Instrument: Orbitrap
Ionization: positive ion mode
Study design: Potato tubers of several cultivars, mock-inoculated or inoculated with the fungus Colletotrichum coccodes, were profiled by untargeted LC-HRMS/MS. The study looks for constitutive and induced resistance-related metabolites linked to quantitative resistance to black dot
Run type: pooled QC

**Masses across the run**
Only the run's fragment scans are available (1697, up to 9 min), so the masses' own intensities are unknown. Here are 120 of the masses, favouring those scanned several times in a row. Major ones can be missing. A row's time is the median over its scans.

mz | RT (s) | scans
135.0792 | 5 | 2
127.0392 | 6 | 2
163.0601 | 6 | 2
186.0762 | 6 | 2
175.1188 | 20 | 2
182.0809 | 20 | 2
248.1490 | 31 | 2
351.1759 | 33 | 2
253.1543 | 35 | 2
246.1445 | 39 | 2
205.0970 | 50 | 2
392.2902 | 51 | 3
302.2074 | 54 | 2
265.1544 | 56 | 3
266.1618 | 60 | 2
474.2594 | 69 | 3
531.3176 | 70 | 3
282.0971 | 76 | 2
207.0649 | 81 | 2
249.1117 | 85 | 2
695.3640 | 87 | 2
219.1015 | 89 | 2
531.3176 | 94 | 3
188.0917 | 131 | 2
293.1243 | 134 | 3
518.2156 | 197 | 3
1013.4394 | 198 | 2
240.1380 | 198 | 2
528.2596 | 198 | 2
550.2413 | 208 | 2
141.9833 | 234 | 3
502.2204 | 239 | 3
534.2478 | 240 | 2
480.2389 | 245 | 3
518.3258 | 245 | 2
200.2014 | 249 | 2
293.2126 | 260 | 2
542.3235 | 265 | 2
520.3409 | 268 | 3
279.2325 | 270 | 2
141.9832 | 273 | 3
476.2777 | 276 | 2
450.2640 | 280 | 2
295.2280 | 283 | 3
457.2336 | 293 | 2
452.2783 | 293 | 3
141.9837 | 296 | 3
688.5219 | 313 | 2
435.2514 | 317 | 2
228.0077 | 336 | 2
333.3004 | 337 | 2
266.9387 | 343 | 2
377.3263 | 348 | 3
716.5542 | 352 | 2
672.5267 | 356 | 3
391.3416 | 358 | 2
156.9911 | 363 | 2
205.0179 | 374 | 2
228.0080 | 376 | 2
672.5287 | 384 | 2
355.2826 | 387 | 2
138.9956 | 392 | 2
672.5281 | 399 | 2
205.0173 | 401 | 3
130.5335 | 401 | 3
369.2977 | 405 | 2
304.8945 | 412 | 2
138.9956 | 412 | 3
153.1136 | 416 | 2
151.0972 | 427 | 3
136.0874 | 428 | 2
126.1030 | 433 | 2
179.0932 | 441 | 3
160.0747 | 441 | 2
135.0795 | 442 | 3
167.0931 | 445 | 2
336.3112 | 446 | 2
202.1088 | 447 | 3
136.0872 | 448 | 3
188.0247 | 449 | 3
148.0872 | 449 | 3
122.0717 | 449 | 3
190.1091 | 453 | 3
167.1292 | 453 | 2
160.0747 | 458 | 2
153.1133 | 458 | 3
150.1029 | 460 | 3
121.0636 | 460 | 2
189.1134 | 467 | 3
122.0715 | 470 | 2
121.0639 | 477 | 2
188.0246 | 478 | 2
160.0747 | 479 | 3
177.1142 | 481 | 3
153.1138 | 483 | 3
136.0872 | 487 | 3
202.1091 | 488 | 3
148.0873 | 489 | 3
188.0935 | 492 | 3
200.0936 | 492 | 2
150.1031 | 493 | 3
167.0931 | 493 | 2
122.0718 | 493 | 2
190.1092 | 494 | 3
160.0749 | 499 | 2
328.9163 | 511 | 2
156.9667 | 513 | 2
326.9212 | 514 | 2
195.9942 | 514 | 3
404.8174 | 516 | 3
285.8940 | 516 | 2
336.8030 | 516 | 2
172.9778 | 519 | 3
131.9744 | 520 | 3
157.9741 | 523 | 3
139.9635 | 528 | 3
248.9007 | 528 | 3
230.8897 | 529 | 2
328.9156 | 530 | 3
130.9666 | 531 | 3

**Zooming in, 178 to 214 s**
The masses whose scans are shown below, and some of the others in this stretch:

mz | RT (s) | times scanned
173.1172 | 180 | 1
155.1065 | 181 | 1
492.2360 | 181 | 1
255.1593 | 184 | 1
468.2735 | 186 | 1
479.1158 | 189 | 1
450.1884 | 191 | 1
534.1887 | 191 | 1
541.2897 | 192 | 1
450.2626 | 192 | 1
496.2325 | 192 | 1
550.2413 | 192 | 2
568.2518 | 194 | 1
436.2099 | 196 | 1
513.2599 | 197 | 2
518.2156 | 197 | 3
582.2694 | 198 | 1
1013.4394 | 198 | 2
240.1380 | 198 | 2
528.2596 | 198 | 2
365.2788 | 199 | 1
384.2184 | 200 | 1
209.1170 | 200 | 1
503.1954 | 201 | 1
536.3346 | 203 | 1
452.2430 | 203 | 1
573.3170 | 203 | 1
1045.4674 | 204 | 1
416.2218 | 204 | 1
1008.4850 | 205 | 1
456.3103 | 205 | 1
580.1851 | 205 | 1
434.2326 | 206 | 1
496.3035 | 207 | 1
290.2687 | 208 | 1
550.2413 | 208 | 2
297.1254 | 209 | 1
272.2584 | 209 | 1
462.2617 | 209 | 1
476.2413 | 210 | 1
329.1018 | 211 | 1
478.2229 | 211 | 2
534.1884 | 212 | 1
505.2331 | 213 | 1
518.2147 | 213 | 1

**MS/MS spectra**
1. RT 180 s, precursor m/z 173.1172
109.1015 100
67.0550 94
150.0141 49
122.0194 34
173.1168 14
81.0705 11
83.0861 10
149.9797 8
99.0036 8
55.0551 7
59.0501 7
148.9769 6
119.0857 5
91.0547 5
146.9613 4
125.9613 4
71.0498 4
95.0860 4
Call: Ion C9H17O3+, likely [M+H]+ of C9H16O3; structure open. Estimated probability 0.95.
Peak formulas, by exact mass:
55.0551: C4H7+
59.0501: C3H7O+
67.0550: C5H7+
71.0498: C4H7O+
81.0705: C6H9+ (C3H8O3 lost)
83.0861: C6H11+ (C3H6O3 lost)
91.0547: C7H7+
95.0860: C7H11+ (C2H6O3 lost)
109.1015: C8H13+ (CH2O2 + H2O lost)
119.0857: C9H11+ (3 H2O lost)
173.1168: C9H17O3+ precursor
Candidates for C9H16O3 [M+H]+, with the chance of each:
FA 9:1+1O, O=CCCCCCCCC(=O)O, p=11%
none of these, p=89%

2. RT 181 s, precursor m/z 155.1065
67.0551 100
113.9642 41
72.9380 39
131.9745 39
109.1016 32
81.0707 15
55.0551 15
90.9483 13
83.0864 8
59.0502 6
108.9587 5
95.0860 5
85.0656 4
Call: Elutes with scan 1, and together they fit one molecule, C9H16O3, as [M+H]+ there and [M+H-H2O]+ here. That would make the ion C9H15O2+.
Peak formulas, by exact mass:
55.0551: C4H7+
67.0551: C5H7+ (C4H8O2 lost)
81.0707: C6H9+ (C3H6O2 lost)
83.0864: C6H11+ (C3H4O2 lost)
85.0656: C5H9O+ (C4H6O lost)
95.0860: C7H11+ (C2H4O2 lost)
109.1016: C8H13+ (CH2O2 lost)

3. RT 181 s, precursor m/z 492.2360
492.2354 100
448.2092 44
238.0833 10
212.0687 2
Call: Ion C27H35NNaO6+, likely [M+Na]+ of C27H35NO6; structure open. Another ion of the same compound would help confirm this. Estimated probability 0.80.
Peak formulas, by exact mass:
212.0687: C11H11NNaO2+
238.0833: C13H13NNaO2+
448.2092: C25H31NNaO5+ (C2H4O lost)
492.2354: C27H35NNaO6+ precursor

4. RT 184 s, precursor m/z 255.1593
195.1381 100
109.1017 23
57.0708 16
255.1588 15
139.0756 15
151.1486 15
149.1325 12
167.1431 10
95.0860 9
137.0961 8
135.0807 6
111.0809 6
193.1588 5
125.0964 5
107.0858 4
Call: Ion C14H23O4+, likely [M+H]+ of C14H22O4; structure open. Estimated probability 0.91.
Peak formulas, by exact mass:
57.0708: C4H9+
95.0860: C7H11+
107.0858: C8H11+
109.1017: C8H13+
111.0809: C7H11O+
125.0964: C8H13O+
135.0807: C9H11O+
137.0961: C9H13O+
139.0756: C8H11O2+
149.1325: C11H17+
151.1486: C11H19+
167.1431: C11H19O+ (C3H4O3 lost)
193.1588: C13H21O+ (CH2O3 lost)
195.1381: C12H19O2+ (C2H4O2 lost)
255.1588: C14H23O4+ precursor

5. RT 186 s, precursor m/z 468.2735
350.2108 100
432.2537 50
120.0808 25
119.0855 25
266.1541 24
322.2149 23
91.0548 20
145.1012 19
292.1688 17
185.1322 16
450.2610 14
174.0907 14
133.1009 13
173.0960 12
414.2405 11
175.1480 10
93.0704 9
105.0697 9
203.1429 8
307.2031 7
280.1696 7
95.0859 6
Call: Ion formula C28H38NO5+; adduct and structure open. Estimated probability 1.00.
Peak formulas, by exact mass:
91.0548: C7H7+
93.0704: C7H9+
95.0859: C7H11+
105.0697: C8H9+
119.0855: C9H11+
120.0808: C8H10N+
133.1009: C10H13+
145.1012: C11H13+
173.0960: C12H13O+
174.0907: C11H12NO+
175.1480: C13H19+
185.1322: C14H17+
203.1429: C14H19O+
266.1541: C18H20NO+
280.1696: C19H22NO+
292.1688: C20H22NO+
322.2149: C19H30O4+•
350.2108: C23H28NO2+
414.2405: C25H34O5+•
432.2537: C28H34NO3+ (2 H2O lost)

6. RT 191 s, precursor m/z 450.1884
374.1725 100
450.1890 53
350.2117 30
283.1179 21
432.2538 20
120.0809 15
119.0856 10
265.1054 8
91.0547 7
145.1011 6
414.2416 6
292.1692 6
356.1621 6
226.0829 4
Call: Ion C24H29NNaO6+, likely [M+Na]+ of C24H29NO6; structure open. Another ion of the same compound would help confirm this. Estimated probability 0.83.
Peak formulas, by exact mass:
91.0547: C7H7+
119.0856: C9H11+
120.0809: C8H10N+
145.1011: C11H13+
226.0829: C12H13NNaO2+
265.1054: C12H18NaO5+
283.1179: C14H19O6+
292.1692: C20H22NO+
356.1621: C22H23NNaO2+ (C2H6O4 lost)
374.1725: C22H25NNaO3+ (C2H4O3 lost)
450.1890: C24H29NNaO6+ precursor

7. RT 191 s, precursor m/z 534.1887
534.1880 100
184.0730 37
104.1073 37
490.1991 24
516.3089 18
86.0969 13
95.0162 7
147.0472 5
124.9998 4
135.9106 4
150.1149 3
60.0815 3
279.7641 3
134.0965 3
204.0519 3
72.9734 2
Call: Losses from the precursor: CO2 to 490.1991. Low-mass fragments fit 134.0965 C9H12N+, 104.1073 C5H14NO+, 86.0969 C5H12N+, 60.0815 C3H10N+. Commonly read as 104.1073 (choline), though other structures fit.

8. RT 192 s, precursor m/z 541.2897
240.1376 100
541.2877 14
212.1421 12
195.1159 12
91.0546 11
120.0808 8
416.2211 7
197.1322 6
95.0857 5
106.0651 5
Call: Tentative composition C30H41N2O7+. Estimated probability 0.54.
Peak formulas, by exact mass:
91.0546: C7H7+
95.0857: C7H11+
106.0651: C7H8N+
120.0808: C8H10N+
197.1322: C15H17+
240.1376: C16H18NO+
416.2211: C27H30NO3+
541.2877: C30H41N2O7+ precursor
Candidates for C30H37NO7 [M+NH4]+, with the chance of each:
19,20-Epoxycytochalasin Q, CC(=O)OC1C2OC2C(C)(O)C(=O)C(C)CC=CC2C3OC3(C)C(C)C3C(Cc4ccccc4)NC(=O)C213, p=7%
19,20-Epoxycytochalasin D, C=C1C(C)C2C(Cc3ccccc3)NC(=O)C23C(C=CCC(C)C(=O)C(C)(O)C2OC2C3OC(C)=O)C1O, p=4%
none of these, p=89%

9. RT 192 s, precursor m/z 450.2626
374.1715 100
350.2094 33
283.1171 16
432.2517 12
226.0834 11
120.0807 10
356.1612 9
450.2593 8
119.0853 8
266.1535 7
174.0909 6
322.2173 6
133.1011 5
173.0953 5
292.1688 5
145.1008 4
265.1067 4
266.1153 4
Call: Ion formula C28H36NO4+; adduct and structure open. This scan alone may not settle the call. Much of the strong signal is not assigned to this ion.

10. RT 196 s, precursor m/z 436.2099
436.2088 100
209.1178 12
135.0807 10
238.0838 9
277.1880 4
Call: Tentative composition C24H31NNaO5+. Another ion of the same compound would help confirm this. Estimated probability 0.84.
Peak formulas, by exact mass:
135.0807: C9H11O+
209.1178: C12H17O3+
238.0838: C13H13NNaO2+
436.2088: C24H31NNaO5+ precursor

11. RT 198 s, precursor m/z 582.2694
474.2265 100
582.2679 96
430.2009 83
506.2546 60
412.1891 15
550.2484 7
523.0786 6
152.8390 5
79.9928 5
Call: Ranked ion formulas (unconfirmed): C32H40NO9+ 0.52; C27H45NNaO9S+ 0.12. Under C32H40NO9+: fragments: 506.2546 C30H36NO6+, 474.2265 C29H32NO5+, 430.2009 C27H28NO4+.

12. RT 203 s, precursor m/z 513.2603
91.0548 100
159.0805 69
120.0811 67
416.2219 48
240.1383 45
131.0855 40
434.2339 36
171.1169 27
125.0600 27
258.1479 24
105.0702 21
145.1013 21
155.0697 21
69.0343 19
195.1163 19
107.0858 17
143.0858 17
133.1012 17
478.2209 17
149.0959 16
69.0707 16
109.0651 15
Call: C28H33NO7, [M+NH4]+: Cytochalasine or an isomer (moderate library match). CC1CC=CC2C3OC3(C)C(C)C3C(Cc4ccccc4)N=C(O)C23OC(=O)OC=CC(C)(O)C1=O. Compound class: Alkaloids and derivatives > Cytochalasans.
Peak formulas, by exact mass:
69.0343: C4H5O+
69.0707: C5H9+
91.0548: C7H7+
105.0702: C8H9+
107.0858: C8H11+
120.0811: C8H10N+
125.0600: C7H9O2+
131.0855: C10H11+
143.0858: C11H11+
145.1013: C11H13+
155.0697: C8H11O3+
159.0805: C11H11O+
171.1169: C13H15+
195.1163: C15H15+
240.1383: C16H18NO+
258.1479: C16H20NO2+
416.2219: C27H30NO3+
434.2339: C27H32NO4+ (CH5NO3 lost)
478.2209: C28H32NO6+ (H2O + NH3 lost)

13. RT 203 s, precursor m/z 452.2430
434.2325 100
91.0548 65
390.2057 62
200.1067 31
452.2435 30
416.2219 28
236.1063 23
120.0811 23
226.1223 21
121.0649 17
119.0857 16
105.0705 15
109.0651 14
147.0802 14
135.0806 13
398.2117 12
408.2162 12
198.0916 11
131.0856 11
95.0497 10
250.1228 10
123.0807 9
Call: Ion formula C27H34NO5+; adduct and structure open. Possibly formed in the source. Estimated probability 1.00.
Peak formulas, by exact mass:
91.0548: C7H7+
95.0497: C6H7O+
105.0705: C8H9+
109.0651: C7H9O+
119.0857: C9H11+
120.0811: C8H10N+
121.0649: C8H9O+
123.0807: C8H11O+
131.0856: C10H11+
135.0806: C9H11O+
147.0802: C10H11O+
198.0916: C13H12NO+
200.1067: C13H14NO+
226.1223: C15H16NO+
236.1063: C16H14NO+
250.1228: C17H16NO+
390.2057: C25H28NO3+ (C2H6O2 lost)
398.2117: C27H28NO2+ (3 H2O lost)
408.2162: C25H30NO4+ (C2H4O lost)
416.2219: C27H30NO3+ (2 H2O lost)
434.2325: C27H32NO4+ (H2O lost)
452.2435: C27H34NO5+ precursor

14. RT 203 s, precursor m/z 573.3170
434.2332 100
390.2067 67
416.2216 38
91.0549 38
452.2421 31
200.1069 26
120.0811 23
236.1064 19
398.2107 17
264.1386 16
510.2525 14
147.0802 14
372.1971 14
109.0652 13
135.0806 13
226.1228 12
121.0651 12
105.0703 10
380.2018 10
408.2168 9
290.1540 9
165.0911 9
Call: Tentative composition C31H45N2O8+. Estimated probability 0.59.
Peak formulas, by exact mass:
91.0549: C7H7+
105.0703: C8H9+
109.0652: C7H9O+
120.0811: C8H10N+
121.0651: C8H9O+
135.0806: C9H11O+
147.0802: C10H11O+
165.0911: C10H13O2+
200.1069: C13H14NO+
226.1228: C15H16NO+
236.1064: C16H14NO+
264.1386: C18H18NO+
290.1540: C20H20NO+
398.2107: C24H30O5+•
408.2168: C25H30NO4+
416.2216: C24H32O6+•
452.2421: C27H34NO5+

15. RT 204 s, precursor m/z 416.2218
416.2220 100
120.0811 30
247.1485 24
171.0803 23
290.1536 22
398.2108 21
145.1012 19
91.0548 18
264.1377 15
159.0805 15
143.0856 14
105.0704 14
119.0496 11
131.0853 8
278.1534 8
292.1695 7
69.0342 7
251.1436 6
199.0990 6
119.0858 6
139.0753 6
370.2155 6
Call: Ion formula C27H30NO3+; adduct and structure open. Possibly formed in the source. Estimated probability 0.92.
Peak formulas, by exact mass:
69.0342: C4H5O+
91.0548: C7H7+
105.0704: C8H9+
119.0496: C8H7O+
119.0858: C9H11+
120.0811: C8H10N+
131.0853: C10H11+
139.0753: C8H11O2+
143.0856: C11H11+
145.1012: C11H13+
159.0805: C11H11O+
171.0803: C12H11O+
199.0990: C13H13NO+•
247.1485: C19H19+
251.1436: C18H19O+
264.1377: C18H18NO+
278.1534: C19H20NO+
290.1536: C20H20NO+
292.1695: C20H22NO+
370.2155: C26H28NO+ (CH2O2 lost)
398.2108: C27H28NO2+ (H2O lost)
416.2220: C27H30NO3+ precursor

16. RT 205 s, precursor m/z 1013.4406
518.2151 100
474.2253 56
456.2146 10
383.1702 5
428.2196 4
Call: Appears at about the same time as scan 12, and together they fit one molecule, C28H33NO7, as [M+NH4]+ there and [2M+Na]+ here. The ion is then C56H66N2NaO14+.
Peak formulas, by exact mass:
383.1702: C19H27O8+
428.2196: C26H31NNaO3+
456.2146: C27H31NNaO4+
474.2253: C27H33NNaO5+
518.2151: C28H33NNaO7+

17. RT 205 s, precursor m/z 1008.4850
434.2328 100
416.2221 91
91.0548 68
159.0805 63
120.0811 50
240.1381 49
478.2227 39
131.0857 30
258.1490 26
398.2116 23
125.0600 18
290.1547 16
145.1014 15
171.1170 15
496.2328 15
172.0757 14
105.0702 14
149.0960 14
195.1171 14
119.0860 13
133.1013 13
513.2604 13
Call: [2M+NH4]+ of C28H33NO7; probably Cytochalasine, CC1CC=CC2C3OC3(C)C(C)C3C(Cc4ccccc4)NC(=O)C23OC(=O)OC=CC(C)(O)C1=O or a near isomer. Estimated probability 0.80. Class: Cytochalasans. Another ion of the same compound would help confirm this.
Peak formulas, by exact mass:
91.0548: C7H7+
105.0702: C8H9+
119.0860: C9H11+
120.0811: C8H10N+
125.0600: C7H9O2+
131.0857: C10H11+
133.1013: C10H13+
145.1014: C11H13+
149.0960: C10H13O+
159.0805: C11H11O+
171.1170: C13H15+
172.0757: C11H10NO+
195.1171: C15H15+
240.1381: C16H18NO+
258.1490: C16H20NO2+
290.1547: C20H20NO+

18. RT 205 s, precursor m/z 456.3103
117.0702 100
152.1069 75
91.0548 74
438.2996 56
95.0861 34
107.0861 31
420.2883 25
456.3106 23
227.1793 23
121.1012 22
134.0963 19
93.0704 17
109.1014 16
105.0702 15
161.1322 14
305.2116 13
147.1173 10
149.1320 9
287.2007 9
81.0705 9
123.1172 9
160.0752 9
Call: Ion formula C28H42NO4+; adduct and structure open. Estimated probability 0.99.
Peak formulas, by exact mass:
81.0705: C6H9+
91.0548: C7H7+
93.0704: C7H9+
95.0861: C7H11+
105.0702: C8H9+
107.0861: C8H11+
109.1014: C8H13+
117.0702: C9H9+
121.1012: C9H13+
123.1172: C9H15+
134.0963: C9H12N+
147.1173: C11H15+
149.1320: C11H17+
152.1069: C9H14NO+
160.0752: C10H10NO+
161.1322: C12H17+
227.1793: C17H23+
287.2007: C19H27O2+
305.2116: C19H29O3+
420.2883: C28H38NO2+ (2 H2O lost)
438.2996: C28H40NO3+ (H2O lost)
456.3106: C28H42NO4+ precursor

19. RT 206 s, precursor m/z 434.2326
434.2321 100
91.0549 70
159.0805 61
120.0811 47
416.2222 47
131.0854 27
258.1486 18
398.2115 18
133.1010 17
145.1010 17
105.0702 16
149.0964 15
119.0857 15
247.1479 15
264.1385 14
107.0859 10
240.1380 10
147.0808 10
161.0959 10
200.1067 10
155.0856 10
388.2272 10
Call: Ion formula C27H32NO4+; adduct and structure open. Possibly formed in the source. Estimated probability 0.98.
Peak formulas, by exact mass:
91.0549: C7H7+
105.0702: C8H9+
107.0859: C8H11+
119.0857: C9H11+
120.0811: C8H10N+
131.0854: C10H11+
133.1010: C10H13+
145.1010: C11H13+
147.0808: C10H11O+
149.0964: C10H13O+
155.0856: C12H11+
159.0805: C11H11O+
161.0959: C11H13O+
200.1067: C13H14NO+
240.1380: C16H18NO+
247.1479: C19H19+
258.1486: C16H20NO2+
264.1385: C18H18NO+
388.2272: C26H30NO2+ (CH2O2 lost)
398.2115: C27H28NO2+ (2 H2O lost)
416.2222: C27H30NO3+ (H2O lost)
434.2321: C27H32NO4+ precursor

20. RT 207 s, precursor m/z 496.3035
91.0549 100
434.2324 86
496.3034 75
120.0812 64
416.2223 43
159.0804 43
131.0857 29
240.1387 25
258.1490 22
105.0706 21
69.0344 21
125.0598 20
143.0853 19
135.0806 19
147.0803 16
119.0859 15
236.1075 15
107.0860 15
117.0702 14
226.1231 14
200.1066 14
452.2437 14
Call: Ranked ion formulas (unconfirmed): C23H47NO8P+ 0.73; C30H42NO5+ 0.24. The first would be C23H46NO8P as [M+H]+. Under C23H47NO8P+: fragments: 434.2324 C20H37NO7P+, 416.2223 C20H35NO6P+, 258.1490 C16H20NO2+, 240.1387 C16H18NO+, 236.1075 C16H14NO+, 226.1231 C15H16NO+, 200.1066 C13H14NO+, 159.0804 C11H11O+, 147.0803 C10H11O+, 143.0853 C11H11+, 135.0806 C9H11O+, 131.0857 C10H11+, 125.0598 C7H9O2+, 120.0812 C8H10N+, 119.0859 C9H11+, 117.0702 C9H9+, 107.0860 C8H11+, 105.0706 C8H9+, 91.0549 C7H7+, 69.0344 C4H5O+.

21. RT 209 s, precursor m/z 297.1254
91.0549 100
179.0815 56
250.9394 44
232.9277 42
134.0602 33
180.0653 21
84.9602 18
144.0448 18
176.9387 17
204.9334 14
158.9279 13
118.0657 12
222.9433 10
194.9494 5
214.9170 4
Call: Low-mass fragments fit 118.0657 C8H8N+, 91.0549 C7H7+. Commonly read as 91.0549 (benzyl or tropylium), though other structures fit.

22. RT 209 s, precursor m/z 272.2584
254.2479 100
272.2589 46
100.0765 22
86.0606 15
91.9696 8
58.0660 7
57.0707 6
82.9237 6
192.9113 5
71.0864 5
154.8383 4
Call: Ion C16H34NO2+, likely [M+H]+ of C16H33NO2; structure open. Estimated probability 0.79.
Peak formulas, by exact mass:
57.0707: C4H9+
58.0660: C3H8N+
71.0864: C5H11+
86.0606: C4H8NO+
100.0765: C5H10NO+
254.2479: C16H32NO+ (H2O lost)
272.2589: C16H34NO2+ precursor
Candidates for C16H33NO2 [M+H]+, with the chance of each:
CCCCCCCCCCCCN1CCOC(O)C1 (in silico), p=11%
none of these, p=89%

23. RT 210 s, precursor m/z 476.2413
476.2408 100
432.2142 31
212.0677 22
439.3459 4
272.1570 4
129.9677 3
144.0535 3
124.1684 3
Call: Tentative composition C27H35NNaO5+. Another ion of the same compound would help confirm this. Estimated probability 0.87.
Peak formulas, by exact mass:
212.0677: C11H11NNaO2+
272.1570: C21H20+•
432.2142: C25H31NNaO4+ (C2H4O lost)
476.2408: C27H35NNaO5+ precursor

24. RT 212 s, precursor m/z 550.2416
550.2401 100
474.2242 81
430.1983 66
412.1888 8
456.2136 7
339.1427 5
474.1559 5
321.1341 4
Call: Ion C29H37NNaO8+, likely [M+Na]+ of C29H37NO8; structure open. Estimated probability 0.96. Class: Isoindoles and derivatives.
Peak formulas, by exact mass:
321.1341: C17H21O6+
412.1888: C25H27NNaO3+
430.1983: C25H29NNaO4+
456.2136: C27H31NNaO4+ (C2H6O4 lost)
474.2242: C27H33NNaO5+ (C2H4O3 lost)
550.2401: C29H37NNaO8+ precursor
Candidates for C29H37NO8 [M+Na]+, with the chance of each:
COC(=O)OC12C(=O)NC(Cc3ccccc3)C1C(C)C1(C)OC1C2C=CCC(C)C(=O)C(C)(O)CC=O, p=41%
Cytochalasin Z19, C=C1C(C)C2C(Cc3ccccc3)NC(=O)C2(OC(=O)OC)C(C=CCC(C)C(=O)C(C)(O)CC=O)C1O, p=9%
none of these, p=50%

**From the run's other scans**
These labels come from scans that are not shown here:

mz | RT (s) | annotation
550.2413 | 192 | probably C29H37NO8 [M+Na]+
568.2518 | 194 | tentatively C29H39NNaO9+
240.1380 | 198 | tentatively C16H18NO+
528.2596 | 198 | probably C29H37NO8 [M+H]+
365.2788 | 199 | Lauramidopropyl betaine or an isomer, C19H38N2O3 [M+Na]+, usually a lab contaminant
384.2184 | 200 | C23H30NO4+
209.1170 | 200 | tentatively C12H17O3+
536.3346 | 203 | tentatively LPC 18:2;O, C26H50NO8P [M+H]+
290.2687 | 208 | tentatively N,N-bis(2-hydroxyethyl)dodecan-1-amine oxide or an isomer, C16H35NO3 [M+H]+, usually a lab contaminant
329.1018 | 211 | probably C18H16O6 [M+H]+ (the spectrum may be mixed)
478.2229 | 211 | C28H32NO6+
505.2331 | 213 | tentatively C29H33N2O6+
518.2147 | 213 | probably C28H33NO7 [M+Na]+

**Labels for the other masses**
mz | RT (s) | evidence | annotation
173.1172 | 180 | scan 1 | probably C9H16O3 [M+H]+
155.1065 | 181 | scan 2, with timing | probably [M+H-H2O]+ of the molecule that gives 173.1172 (C9H16O3)
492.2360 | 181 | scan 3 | probably C27H35NO6 [M+Na]+
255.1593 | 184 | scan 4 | probably C14H22O4 [M+H]+
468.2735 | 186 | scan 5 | C28H38NO5+
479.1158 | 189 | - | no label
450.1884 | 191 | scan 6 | probably C24H29NO6 [M+Na]+
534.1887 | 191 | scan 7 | no label
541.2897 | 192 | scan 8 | tentatively C30H41N2O7+
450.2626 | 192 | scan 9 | probably C28H36NO4+ (the spectrum may be mixed)
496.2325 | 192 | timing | probably [M+H]+ of the molecule that gives 513.2599 (tentatively Cytochalasine or an isomer)
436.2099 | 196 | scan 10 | tentatively C24H31NNaO5+
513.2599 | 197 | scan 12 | tentatively Cytochalasine or an isomer, C28H33NO7 [M+NH4]+
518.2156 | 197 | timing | probably [M+Na]+ of the molecule that gives 513.2599 (tentatively Cytochalasine or an isomer)
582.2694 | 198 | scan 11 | no label
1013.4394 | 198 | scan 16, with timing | probably [2M+Na]+ of the molecule that gives 513.2599 (tentatively Cytochalasine or an isomer)
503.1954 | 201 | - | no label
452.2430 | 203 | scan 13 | C27H34NO5+
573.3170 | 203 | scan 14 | tentatively C31H45N2O8+
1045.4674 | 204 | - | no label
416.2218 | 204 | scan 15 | C27H30NO3+
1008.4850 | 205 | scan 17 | likely Cytochalasine or an isomer, C28H33NO7 [2M+NH4]+
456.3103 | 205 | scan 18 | C28H42NO4+
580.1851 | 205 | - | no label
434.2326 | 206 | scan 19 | C27H32NO4+
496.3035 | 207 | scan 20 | no label
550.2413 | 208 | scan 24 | probably C29H37NO8 [M+Na]+
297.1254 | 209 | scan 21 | no label
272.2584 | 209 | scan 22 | probably C16H33NO2 [M+H]+
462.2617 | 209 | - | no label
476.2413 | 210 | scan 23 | tentatively C27H35NNaO5+
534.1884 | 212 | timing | probably [M+K]+ of the molecule that gives 518.2147 (C28H33NO7)

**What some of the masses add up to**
- At 180 s, 2 masses probably come from one molecule, C9H16O3: 173.1172 [M+H]+ and 155.1065 [M+H-H2O]+.
- At 197 s, 4 masses probably come from one molecule, tentatively Cytochalasine or an isomer (C28H33NO7): 513.2599 [M+NH4]+, 496.2325 [M+H]+, 518.2156 [M+Na]+ and 1013.4394 [2M+Na]+.
- At 213 s, 2 masses probably come from one molecule, C28H33NO7: 518.2147 [M+Na]+ and 534.1884 [M+K]+.